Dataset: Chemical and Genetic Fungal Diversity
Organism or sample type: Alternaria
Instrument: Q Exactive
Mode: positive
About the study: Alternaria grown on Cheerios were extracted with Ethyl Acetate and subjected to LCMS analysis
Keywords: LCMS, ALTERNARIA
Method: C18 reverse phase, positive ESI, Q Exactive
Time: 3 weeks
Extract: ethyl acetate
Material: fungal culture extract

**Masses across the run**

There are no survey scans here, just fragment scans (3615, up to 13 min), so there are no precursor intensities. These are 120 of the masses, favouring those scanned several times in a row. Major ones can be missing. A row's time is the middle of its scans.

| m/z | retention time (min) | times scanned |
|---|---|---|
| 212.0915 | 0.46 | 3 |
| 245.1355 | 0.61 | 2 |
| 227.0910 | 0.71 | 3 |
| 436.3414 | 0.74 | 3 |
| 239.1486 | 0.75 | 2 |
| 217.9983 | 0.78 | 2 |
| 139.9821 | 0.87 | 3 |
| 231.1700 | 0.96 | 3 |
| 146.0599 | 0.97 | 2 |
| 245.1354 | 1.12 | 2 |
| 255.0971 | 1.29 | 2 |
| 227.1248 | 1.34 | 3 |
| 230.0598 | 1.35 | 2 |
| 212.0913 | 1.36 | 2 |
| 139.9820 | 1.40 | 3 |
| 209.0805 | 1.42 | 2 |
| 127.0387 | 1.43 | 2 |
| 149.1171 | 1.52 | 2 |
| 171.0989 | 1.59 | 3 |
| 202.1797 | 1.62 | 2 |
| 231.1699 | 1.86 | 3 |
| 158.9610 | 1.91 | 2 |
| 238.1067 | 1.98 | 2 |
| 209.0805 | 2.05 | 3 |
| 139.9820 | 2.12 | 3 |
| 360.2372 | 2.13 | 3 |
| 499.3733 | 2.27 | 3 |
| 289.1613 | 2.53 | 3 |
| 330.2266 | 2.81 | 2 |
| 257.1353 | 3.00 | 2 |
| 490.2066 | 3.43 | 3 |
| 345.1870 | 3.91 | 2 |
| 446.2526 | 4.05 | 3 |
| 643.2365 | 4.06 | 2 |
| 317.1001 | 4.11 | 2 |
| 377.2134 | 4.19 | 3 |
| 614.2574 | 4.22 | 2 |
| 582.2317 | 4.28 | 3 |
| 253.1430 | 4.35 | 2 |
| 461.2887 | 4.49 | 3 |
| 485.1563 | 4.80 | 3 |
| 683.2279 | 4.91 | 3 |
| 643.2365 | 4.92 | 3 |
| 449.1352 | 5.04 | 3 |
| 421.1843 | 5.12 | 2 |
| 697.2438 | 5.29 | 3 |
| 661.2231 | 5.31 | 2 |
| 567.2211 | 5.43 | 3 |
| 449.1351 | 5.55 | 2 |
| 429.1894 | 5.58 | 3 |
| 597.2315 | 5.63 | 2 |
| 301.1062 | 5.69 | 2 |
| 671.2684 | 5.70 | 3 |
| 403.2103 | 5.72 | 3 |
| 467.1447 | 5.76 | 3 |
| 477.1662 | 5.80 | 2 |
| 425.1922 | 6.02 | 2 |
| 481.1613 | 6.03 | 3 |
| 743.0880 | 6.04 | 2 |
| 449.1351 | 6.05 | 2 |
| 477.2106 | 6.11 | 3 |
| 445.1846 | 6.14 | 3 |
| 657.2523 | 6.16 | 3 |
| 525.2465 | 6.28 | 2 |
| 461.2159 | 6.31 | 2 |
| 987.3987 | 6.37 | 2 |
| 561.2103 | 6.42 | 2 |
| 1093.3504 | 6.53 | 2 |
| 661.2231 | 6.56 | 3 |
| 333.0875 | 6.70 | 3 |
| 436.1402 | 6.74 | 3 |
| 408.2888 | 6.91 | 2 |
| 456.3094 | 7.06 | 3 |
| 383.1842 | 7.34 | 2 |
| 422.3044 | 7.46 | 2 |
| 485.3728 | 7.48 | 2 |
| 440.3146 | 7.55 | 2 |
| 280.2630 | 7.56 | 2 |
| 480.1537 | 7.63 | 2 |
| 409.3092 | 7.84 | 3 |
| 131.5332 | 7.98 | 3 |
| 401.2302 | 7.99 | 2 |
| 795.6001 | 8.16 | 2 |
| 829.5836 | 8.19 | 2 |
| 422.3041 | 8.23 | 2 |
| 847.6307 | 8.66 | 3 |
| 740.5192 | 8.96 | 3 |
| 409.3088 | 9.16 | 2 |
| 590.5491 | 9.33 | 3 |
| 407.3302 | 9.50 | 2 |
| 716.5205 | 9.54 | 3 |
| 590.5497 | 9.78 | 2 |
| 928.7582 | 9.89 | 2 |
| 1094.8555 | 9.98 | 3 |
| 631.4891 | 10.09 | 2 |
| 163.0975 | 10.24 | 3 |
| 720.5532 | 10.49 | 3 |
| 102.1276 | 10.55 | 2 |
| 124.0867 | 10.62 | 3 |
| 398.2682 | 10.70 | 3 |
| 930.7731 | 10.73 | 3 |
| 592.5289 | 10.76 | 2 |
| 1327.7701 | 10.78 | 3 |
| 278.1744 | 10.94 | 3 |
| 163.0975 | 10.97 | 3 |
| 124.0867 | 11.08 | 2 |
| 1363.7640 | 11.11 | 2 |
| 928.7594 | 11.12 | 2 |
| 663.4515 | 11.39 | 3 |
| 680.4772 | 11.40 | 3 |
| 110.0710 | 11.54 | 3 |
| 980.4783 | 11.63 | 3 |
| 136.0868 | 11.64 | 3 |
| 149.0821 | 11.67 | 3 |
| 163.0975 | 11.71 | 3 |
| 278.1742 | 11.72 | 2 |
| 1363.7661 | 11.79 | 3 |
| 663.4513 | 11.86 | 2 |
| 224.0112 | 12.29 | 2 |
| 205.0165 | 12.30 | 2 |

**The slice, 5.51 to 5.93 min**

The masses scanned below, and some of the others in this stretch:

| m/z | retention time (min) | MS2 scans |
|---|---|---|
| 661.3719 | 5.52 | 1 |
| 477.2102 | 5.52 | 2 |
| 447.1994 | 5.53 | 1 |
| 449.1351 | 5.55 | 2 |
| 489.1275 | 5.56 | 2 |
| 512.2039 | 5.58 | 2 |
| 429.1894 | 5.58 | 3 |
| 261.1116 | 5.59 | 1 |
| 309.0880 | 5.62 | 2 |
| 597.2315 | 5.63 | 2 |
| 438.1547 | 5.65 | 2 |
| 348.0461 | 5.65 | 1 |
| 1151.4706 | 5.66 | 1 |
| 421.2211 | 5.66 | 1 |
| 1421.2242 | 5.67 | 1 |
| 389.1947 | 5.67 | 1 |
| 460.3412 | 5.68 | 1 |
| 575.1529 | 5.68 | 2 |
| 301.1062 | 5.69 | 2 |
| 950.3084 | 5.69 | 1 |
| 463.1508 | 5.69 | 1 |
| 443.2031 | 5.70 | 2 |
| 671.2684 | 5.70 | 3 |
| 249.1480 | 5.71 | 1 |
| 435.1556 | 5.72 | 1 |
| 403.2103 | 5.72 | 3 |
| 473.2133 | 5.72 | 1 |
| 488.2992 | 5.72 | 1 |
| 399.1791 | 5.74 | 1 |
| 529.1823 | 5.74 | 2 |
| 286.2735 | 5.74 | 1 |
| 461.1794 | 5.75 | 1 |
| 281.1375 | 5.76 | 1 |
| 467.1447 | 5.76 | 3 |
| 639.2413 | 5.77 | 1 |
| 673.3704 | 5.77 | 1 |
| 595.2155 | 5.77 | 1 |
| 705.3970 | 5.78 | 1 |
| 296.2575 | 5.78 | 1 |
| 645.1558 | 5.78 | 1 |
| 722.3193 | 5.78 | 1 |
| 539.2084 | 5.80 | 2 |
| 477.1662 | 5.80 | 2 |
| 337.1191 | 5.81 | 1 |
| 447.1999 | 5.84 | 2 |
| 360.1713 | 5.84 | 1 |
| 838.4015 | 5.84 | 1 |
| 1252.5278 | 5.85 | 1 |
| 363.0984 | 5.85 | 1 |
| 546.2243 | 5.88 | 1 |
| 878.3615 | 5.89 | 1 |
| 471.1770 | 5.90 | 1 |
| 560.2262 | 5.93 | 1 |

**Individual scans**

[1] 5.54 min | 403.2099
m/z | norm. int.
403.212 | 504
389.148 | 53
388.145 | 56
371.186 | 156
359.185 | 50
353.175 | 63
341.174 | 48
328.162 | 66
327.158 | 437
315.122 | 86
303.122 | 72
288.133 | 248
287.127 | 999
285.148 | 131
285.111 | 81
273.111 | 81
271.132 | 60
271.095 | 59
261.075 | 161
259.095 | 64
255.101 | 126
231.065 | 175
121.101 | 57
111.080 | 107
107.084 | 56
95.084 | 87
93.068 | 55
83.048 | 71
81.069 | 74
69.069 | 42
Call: Ion C23H31O6+, likely [M+H]+ of C23H30O6; structure open.
Annotated peaks:
- 69.069: C5H9+
- 111.080: C7H11O+
- 121.101: C9H13+
- 231.065: C13H11O4+
- 255.101: C16H15O3+
- 259.095: C15H15O4+
- 261.075: C14H13O5+
- 271.095: C16H15O4+
- 271.132: C17H19O3+
- 273.111: C16H17O4+
- 285.111: C17H17O4+
- 285.148: C18H21O3+
- 287.127: C17H19O4+
- 303.122: C17H19O5+
- 315.122: C18H19O5+
- 327.158: C20H23O4+
- 341.174: C21H25O4+
- 353.175: C22H25O4+
- 359.185: C21H27O5+
- 371.186: C22H27O5+
- 403.212: C23H31O6+ (precursor)

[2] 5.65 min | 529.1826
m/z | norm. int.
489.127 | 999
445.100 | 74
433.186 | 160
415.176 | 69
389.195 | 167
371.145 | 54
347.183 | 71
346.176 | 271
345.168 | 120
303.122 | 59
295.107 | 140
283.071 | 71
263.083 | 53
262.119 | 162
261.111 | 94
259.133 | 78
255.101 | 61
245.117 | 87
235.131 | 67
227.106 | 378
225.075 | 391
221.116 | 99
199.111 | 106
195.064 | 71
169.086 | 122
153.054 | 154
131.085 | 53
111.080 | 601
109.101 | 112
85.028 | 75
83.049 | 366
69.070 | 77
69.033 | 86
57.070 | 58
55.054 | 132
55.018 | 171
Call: Fragments with one fitting formula: 153.054 C8H9O3+, 131.085 C10H11+, 111.080 C7H11O+, 109.101 C8H13+, 85.028 C4H5O2+, 83.049 C5H7O+, 69.070 C5H9+, 69.033 C4H5O+, 57.070 C4H9+, 55.054 C4H7+, 55.018 C3H3O+.

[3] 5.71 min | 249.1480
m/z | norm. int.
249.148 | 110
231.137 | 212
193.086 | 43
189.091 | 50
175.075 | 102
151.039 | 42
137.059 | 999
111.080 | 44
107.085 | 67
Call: The ion is C15H21O3+.
Annotated peaks:
- 107.085: C8H11+
- 111.080: C7H11O+
- 137.059: C8H9O2+
- 151.039: C8H7O3+
- 175.075: C11H11O2+
- 189.091: C12H13O2+
- 193.086: C11H13O3+
- 231.137: C15H19O2+
- 249.148: C15H21O3+ (precursor)

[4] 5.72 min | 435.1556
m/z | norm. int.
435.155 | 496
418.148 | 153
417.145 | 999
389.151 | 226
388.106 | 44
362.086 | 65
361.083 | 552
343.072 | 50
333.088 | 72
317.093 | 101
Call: Ion C23H28ClO6+, likely [M+H]+ of C23H27ClO6; structure open.
Annotated peaks:
- 317.093: C18H18ClO3+
- 333.088: C18H18ClO4+
- 361.083: C19H18ClO5+
- 389.151: C22H26ClO4+
- 417.145: C23H26ClO5+
- 435.155: C23H28ClO6+ (precursor)
Possible structures for C23H27ClO6 [M+H]+ (probability):
- chaetomugilin D, CCC(C)C=CC1=CC2=C(Cl)C(=O)C3(C)OC4(O)C(C)C(C)OC(=O)C4C3C2=CO1 0.08
- CCC(C)C=CC1=CC2=C(Cl)C(=O)C3OC4(O)C(C)C(C)OC(=O)C4(C)C3C2=CO1 0.03
- other 0.89

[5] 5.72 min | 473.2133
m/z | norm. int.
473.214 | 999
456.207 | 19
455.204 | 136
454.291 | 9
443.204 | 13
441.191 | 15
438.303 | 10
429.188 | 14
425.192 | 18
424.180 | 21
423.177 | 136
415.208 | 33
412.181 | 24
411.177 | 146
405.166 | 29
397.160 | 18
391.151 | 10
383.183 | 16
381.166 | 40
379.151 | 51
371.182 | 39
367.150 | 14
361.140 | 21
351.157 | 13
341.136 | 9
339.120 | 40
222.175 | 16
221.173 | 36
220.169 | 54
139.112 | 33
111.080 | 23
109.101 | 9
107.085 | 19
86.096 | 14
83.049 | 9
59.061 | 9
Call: Ion C24H34NaO8+, likely [M+Na]+ of C24H34O8; structure open.
Annotated peaks:
- 83.049: C5H7O+
- 107.085: C8H11+
- 109.101: C8H13+
- 111.080: C7H11O+
- 139.112: C9H15O+
- 339.120: C18H20NaO5+
- 341.136: C18H22NaO5+
- 351.157: C20H24NaO4+
- 367.150: C20H24NaO5+
- 371.182: C20H28NaO5+
- 381.166: C21H26NaO5+
- 397.160: C21H26NaO6+
- 411.177: C22H28NaO6+
- 415.208: C22H32NaO6+
- 425.192: C23H30NaO6+
- 443.204: C23H32NaO7+
- 455.204: C24H32NaO7+
- 473.214: C24H34NaO8+ (precursor)

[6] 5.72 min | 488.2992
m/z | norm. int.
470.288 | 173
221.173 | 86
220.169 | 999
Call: The ion is C28H42NO6+.
Annotated peaks:
- 220.169: C14H22NO+
- 470.288: C28H40NO5+

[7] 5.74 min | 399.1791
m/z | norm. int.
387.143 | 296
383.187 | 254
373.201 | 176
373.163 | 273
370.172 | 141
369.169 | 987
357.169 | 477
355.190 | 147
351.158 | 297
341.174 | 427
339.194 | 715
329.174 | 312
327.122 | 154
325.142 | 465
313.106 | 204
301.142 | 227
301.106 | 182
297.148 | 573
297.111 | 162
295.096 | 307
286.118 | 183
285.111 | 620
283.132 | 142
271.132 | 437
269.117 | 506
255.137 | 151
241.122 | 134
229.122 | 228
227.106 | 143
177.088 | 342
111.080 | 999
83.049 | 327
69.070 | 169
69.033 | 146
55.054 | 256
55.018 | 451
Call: Ion formula probably C23H27O6+.
Annotated peaks:
- 55.018: C3H3O+
- 55.054: C4H7+
- 69.033: C4H5O+
- 69.070: C5H9+
- 83.049: C5H7O+
- 111.080: C7H11O+
- 227.106: C15H15O2+
- 229.122: C15H17O2+
- 241.122: C16H17O2+
- 255.137: C17H19O2+
- 269.117: C17H17O3+
- 271.132: C17H19O3+
- 283.132: C18H19O3+
- 285.111: C17H17O4+
- 295.096: C18H15O4+
- 297.111: C18H17O4+
- 297.148: C19H21O3+
- 301.106: C17H17O5+
- 301.142: C18H21O4+
- 313.106: C18H17O5+
- 325.142: C20H21O4+
- 327.122: C19H19O5+
- 329.174: C20H25O4+
- 341.174: C21H25O4+
- 351.158: C22H23O4+
- 355.190: C22H27O4+
- 357.169: C21H25O5+
- 369.169: C22H25O5+
- 373.163: C21H25O6+

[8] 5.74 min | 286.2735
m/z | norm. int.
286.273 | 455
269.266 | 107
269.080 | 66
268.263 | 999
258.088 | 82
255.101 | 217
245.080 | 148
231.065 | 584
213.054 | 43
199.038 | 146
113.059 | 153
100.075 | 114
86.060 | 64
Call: Ion C17H36NO2+, likely [M+H]+ of C17H35NO2; structure open.
Annotated peaks:
- 86.060: C4H8NO+
- 100.075: C5H10NO+
- 113.059: C6H9O2+
- 268.263: C17H34NO+
- 286.273: C17H36NO2+ (precursor)

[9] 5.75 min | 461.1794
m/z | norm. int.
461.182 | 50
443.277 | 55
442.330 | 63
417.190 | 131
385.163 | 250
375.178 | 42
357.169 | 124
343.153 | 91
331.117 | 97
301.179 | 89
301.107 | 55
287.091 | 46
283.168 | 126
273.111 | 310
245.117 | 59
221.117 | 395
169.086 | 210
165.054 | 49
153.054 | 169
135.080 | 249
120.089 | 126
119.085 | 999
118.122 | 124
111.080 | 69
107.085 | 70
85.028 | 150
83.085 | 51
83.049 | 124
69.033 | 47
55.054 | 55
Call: Ion formula probably C24H29O9+.
Annotated peaks:
- 55.054: C4H7+
- 69.033: C4H5O+
- 83.049: C5H7O+
- 83.085: C6H11+
- 85.028: C4H5O2+
- 107.085: C8H11+
- 111.080: C7H11O+
- 119.085: C9H11+
- 135.080: C9H11O+
- 153.054: C8H9O3+
- 165.054: C9H9O3+
- 169.086: C9H13O3+
- 221.117: C13H17O3+
- 245.117: C15H17O3+
- 273.111: C16H17O4+
- 283.168: C19H23O2+
- 287.091: C16H15O5+
- 301.107: C17H17O5+
- 301.179: C19H25O3+
- 331.117: C18H19O6+
- 343.153: C20H23O5+
- 357.169: C21H25O5+
- 375.178: C21H27O6+
- 385.163: C22H25O6+
- 417.190: C23H29O7+
- 461.182: C24H29O9+ (precursor)

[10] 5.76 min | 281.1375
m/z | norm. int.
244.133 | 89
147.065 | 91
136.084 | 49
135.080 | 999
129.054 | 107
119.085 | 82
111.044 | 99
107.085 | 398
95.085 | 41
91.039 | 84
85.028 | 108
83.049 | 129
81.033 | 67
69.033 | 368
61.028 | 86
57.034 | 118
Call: The ion is C15H21O5+.
Annotated peaks:
- 57.034: C3H5O+
- 61.028: C2H5O2+
- 69.033: C4H5O+
- 81.033: C5H5O+
- 83.049: C5H7O+
- 85.028: C4H5O2+
- 91.039: C3H7O3+
- 95.085: C7H11+
- 107.085: C8H11+
- 111.044: C6H7O2+
- 119.085: C9H11+
- 129.054: C6H9O3+
- 135.080: C9H11O+
- 147.065: C6H11O4+
Possible structures for C15H22O6 [M+H-H2O]+ (probability):
- Cc1ccc(C2OC(CO)C(O)C(C(O)CO)O2)cc1C 0.27
- Cc1ccc(C2OCC(O)C(C(O)C(O)CO)O2)cc1C 0.09
- Cc1ccc(C2OCC(O)C(C(O)C(O)CO)O2)c(C)c1 0.07
- other 0.57

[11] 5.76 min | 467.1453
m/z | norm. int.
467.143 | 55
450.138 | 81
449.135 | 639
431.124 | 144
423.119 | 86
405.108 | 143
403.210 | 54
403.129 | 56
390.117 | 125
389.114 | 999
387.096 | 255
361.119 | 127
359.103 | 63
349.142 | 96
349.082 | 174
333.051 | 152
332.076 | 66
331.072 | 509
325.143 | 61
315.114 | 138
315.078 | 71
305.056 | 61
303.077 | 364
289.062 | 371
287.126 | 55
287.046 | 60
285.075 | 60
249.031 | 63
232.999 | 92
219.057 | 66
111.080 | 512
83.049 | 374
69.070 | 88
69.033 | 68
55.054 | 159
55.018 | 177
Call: Ion C23H28ClO8+, likely [M+H]+ of C23H27ClO8; structure open.
Annotated peaks:
- 55.018: C3H3O+
- 55.054: C4H7+
- 69.033: C4H5O+
- 69.070: C5H9+
- 83.049: C5H7O+
- 111.080: C7H11O+
- 219.057: C13H12ClO+
- 232.999: C12H6ClO3+
- 249.031: C13H10ClO3+
- 285.075: C16H13O5+
- 287.046: C16H12ClO3+
- 289.062: C16H14ClO3+
- 303.077: C17H16ClO3+
- 305.056: C16H14ClO4+
- 315.078: C18H16ClO3+
- 315.114: C19H20ClO2+
- 325.143: C20H21O4+
- 331.072: C18H16ClO4+
- 333.051: C17H14ClO5+
- 349.082: C18H18ClO5+
- 359.103: C20H20ClO4+
- 361.119: C20H22ClO4+
- 389.114: C21H22ClO5+
- 403.129: C22H24ClO5+
- 405.108: C21H22ClO6+
- 423.119: C21H24ClO7+
- 431.124: C23H24ClO6+
- 449.135: C23H26ClO7+
- 467.143: C23H28ClO8+ (precursor)

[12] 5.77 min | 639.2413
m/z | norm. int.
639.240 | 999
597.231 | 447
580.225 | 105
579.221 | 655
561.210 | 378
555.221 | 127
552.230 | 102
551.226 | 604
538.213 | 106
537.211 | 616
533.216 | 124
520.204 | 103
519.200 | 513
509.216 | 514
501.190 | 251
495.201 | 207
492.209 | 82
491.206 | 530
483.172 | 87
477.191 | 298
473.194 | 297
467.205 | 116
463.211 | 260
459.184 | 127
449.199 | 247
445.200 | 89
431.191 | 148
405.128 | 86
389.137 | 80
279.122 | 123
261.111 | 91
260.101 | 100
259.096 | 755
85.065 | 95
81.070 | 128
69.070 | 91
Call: [M+H]+ of C34H38O12; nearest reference CC(=O)OC1(C)C(=O)C2=COC3(C=C2C(=C2C(=O)C(C)(OC(C)=O)C(=O)C4=COC5(CCCC(C)O5)CC42)C1=O)CCCC(C)O3, or a close isomer.
Annotated peaks:
- 69.070: C5H9+
- 81.070: C6H9+
- 85.065: C5H9O+
- 259.096: C15H15O4+
- 261.111: C15H17O4+
- 389.137: C24H21O5+
- 431.191: C20H31O10+
- 459.184: C21H31O11+
- 463.211: C28H31O6+
- 467.205: C27H31O7+
- 473.194: C29H29O6+
- 477.191: C28H29O7+
- 491.206: C29H31O7+
- 495.201: C28H31O8+
- 501.190: C30H29O7+
- 509.216: C29H33O8+
- 519.200: C30H31O8+
- 537.211: C30H33O9+
- 551.226: C31H35O9+
- 555.221: C30H35O10+
- 561.210: C32H33O9+
- 579.221: C32H35O10+
- 597.231: C32H37O11+
- 639.240: C34H39O12+ (precursor)

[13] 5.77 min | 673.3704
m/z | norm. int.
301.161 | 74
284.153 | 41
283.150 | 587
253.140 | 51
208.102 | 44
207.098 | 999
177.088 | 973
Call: Ranked ion formulas (unconfirmed): C39H54NaO8+, score 0.19.

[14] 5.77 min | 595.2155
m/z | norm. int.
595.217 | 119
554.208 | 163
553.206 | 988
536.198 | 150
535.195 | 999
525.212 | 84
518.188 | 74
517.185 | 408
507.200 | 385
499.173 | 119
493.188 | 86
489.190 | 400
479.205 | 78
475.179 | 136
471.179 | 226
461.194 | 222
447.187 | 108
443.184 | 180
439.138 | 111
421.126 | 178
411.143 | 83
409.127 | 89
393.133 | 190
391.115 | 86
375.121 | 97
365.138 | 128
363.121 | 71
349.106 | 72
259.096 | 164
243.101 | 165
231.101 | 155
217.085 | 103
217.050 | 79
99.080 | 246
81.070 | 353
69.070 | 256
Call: The ion is C32H35O11+.
Annotated peaks:
- 69.070: C5H9+
- 81.070: C6H9+
- 99.080: C6H11O+
- 217.050: C12H9O4+
- 217.085: C13H13O3+
- 231.101: C14H15O3+
- 243.101: C15H15O3+
- 259.096: C15H15O4+
- 349.106: C21H17O5+
- 363.121: C22H19O5+
- 365.138: C22H21O5+
- 375.121: C23H19O5+
- 391.115: C23H19O6+
- 393.133: C23H21O6+
- 409.127: C23H21O7+
- 411.143: C23H23O7+
- 421.126: C24H21O7+
- 439.138: C24H23O8+
- 443.184: C28H27O5+
- 461.194: C28H29O6+
- 471.179: C29H27O6+
- 479.205: C28H31O7+
- 489.190: C29H29O7+
- 499.173: C30H27O7+
- 507.200: C29H31O8+
- 517.185: C30H29O8+
- 525.212: C29H33O9+
- 535.195: C30H31O9+
- 553.206: C30H33O10+
- 595.217: C32H35O11+ (precursor)

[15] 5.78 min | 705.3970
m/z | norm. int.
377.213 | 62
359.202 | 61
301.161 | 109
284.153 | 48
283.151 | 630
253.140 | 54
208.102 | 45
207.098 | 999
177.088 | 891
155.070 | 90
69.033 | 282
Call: Ranked ion formulas (unconfirmed): C40H58NaO9+, score 0.13. Fragments with one fitting formula: 155.070 C8H11O3+, 69.033 C4H5O+.

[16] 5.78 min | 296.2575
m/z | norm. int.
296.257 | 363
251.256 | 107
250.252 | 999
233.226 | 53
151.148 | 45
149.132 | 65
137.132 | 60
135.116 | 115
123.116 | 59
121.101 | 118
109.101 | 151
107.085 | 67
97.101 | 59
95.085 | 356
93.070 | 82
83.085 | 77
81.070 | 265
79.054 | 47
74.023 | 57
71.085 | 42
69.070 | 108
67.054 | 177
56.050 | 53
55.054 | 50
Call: The ion is C18H34NO2+.
Annotated peaks:
- 55.054: C4H7+
- 56.050: C3H6N+
- 67.054: C5H7+
- 69.070: C5H9+
- 71.085: C5H11+
- 74.023: C2H4NO2+
- 79.054: C6H7+
- 81.070: C6H9+
- 83.085: C6H11+
- 93.070: C7H9+
- 95.085: C7H11+
- 97.101: C7H13+
- 107.085: C8H11+
- 109.101: C8H13+
- 121.101: C9H13+
- 123.116: C9H15+
- 135.116: C10H15+
- 137.132: C10H17+
- 149.132: C11H17+
- 151.148: C11H19+
- 233.226: C17H29+
- 250.252: C17H32N+
- 296.257: C18H34NO2+ (precursor)
Possible structures (probability):
- 2-aminooctadeca-9,12-dienoic acid, CCCCCC=CCC=CCCCCCCC(N)C(=O)O as [M+H]+ 0.21
- CCCCCCC=CCCCCCCCC(O)C(N)C(=O)O as [M+H-H2O]+ (in silico) 0.04
- 2-amino-12-hydroxyoctadec-9-enoic acid, CCCCCCC(O)CC=CCCCCCCC(N)C(=O)O as [M+H-H2O]+ 0.03
- other 0.72

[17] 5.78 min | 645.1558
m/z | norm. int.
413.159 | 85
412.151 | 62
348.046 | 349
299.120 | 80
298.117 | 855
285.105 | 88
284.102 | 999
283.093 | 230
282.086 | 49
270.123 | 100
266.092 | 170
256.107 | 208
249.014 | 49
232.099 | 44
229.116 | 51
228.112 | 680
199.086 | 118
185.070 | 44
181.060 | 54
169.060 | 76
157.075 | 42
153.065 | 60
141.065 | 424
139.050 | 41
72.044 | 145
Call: Fragments with one fitting formula: 169.060 C7H9N2O3+, 153.065 C7H9N2O2+, 141.065 C6H9N2O2+, 72.044 C3H6NO+.

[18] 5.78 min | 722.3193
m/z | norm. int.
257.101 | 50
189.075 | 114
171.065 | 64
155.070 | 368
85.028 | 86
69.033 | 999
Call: Fragments with one fitting formula: 155.070 C8H11O3+, 85.028 C4H5O2+, 69.033 C4H5O+.

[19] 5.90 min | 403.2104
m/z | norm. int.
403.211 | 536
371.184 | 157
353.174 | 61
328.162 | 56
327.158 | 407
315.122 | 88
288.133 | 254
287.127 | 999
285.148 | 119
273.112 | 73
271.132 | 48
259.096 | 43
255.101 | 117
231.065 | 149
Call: The ion is C23H31O6+.
Annotated peaks:
- 231.065: C13H11O4+
- 255.101: C16H15O3+
- 259.096: C15H15O4+
- 271.132: C17H19O3+
- 273.112: C16H17O4+
- 285.148: C18H21O3+
- 287.127: C17H19O4+
- 315.122: C18H19O5+
- 327.158: C20H23O4+
- 353.174: C22H25O4+
- 371.184: C22H27O5+
- 403.211: C23H31O6+ (precursor)

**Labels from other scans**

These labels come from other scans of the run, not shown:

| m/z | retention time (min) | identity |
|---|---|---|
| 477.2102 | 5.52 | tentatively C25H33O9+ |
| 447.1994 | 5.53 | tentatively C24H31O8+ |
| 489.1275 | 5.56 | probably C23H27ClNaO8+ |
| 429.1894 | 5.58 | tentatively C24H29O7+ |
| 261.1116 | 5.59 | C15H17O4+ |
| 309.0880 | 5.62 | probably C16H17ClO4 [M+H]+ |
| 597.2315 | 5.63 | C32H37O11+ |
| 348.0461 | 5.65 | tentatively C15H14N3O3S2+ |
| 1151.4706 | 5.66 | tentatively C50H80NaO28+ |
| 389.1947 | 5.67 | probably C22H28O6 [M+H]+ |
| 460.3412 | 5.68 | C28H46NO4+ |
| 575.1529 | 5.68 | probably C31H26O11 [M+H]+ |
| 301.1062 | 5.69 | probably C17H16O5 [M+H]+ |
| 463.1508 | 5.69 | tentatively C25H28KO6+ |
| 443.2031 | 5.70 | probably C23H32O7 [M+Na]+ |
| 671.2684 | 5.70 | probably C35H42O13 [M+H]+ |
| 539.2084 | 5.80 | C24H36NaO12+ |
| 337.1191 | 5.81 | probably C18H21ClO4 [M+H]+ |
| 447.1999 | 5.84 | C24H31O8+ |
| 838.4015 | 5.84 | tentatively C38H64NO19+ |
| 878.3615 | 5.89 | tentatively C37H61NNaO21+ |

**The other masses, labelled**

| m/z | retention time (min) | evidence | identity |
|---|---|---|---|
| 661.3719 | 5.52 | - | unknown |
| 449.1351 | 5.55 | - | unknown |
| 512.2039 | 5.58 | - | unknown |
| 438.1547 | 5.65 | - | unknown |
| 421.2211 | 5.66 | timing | probably [M+H]+ of the molecule that gives 443.2031 (C23H32O7) |
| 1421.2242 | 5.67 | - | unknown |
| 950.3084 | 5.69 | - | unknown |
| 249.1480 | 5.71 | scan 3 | C15H21O3+ |
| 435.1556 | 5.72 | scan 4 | probably C23H27ClO6 [M+H]+ |
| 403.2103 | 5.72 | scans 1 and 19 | probably C23H30O6 [M+H]+ |
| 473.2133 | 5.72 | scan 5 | probably C24H34O8 [M+Na]+ |
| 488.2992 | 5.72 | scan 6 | C28H42NO6+ |
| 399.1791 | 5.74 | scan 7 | tentatively C23H27O6+ |
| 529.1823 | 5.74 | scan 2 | unknown |
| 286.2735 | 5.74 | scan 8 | probably C17H35NO2 [M+H]+ |
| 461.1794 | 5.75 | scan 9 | tentatively C24H29O9+ |
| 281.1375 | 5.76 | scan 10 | C15H21O5+ |
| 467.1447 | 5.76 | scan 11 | probably C23H27ClO8 [M+H]+ |
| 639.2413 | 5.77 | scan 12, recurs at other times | tentatively CC(=O)OC1(C)C(=O)C2=COC3(C=C2C(=C2C(=O)C(C)(OC(C)=O)C(=O)C4=COC5(CCCC(C)O5)CC42)C1=O)CCCC(C)O3 or an isomer, C34H38O12 [M+H]+ (perhaps background, or a peak's tail) |
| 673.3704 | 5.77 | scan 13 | unknown |
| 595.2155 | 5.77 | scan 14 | C32H35O11+ |
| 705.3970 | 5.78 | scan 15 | unknown |
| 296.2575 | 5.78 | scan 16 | C18H34NO2+ |
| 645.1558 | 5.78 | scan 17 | unknown |
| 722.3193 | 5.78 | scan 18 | unknown |
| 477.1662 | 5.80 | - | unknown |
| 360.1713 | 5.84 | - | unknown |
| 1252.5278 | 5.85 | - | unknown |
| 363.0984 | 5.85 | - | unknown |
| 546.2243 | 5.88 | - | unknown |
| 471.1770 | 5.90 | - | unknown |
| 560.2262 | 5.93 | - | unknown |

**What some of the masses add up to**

- At 5.70 min, 2 masses probably come from one molecule, C23H32O7: 443.2031 [M+Na]+ and 421.2211 [M+H]+.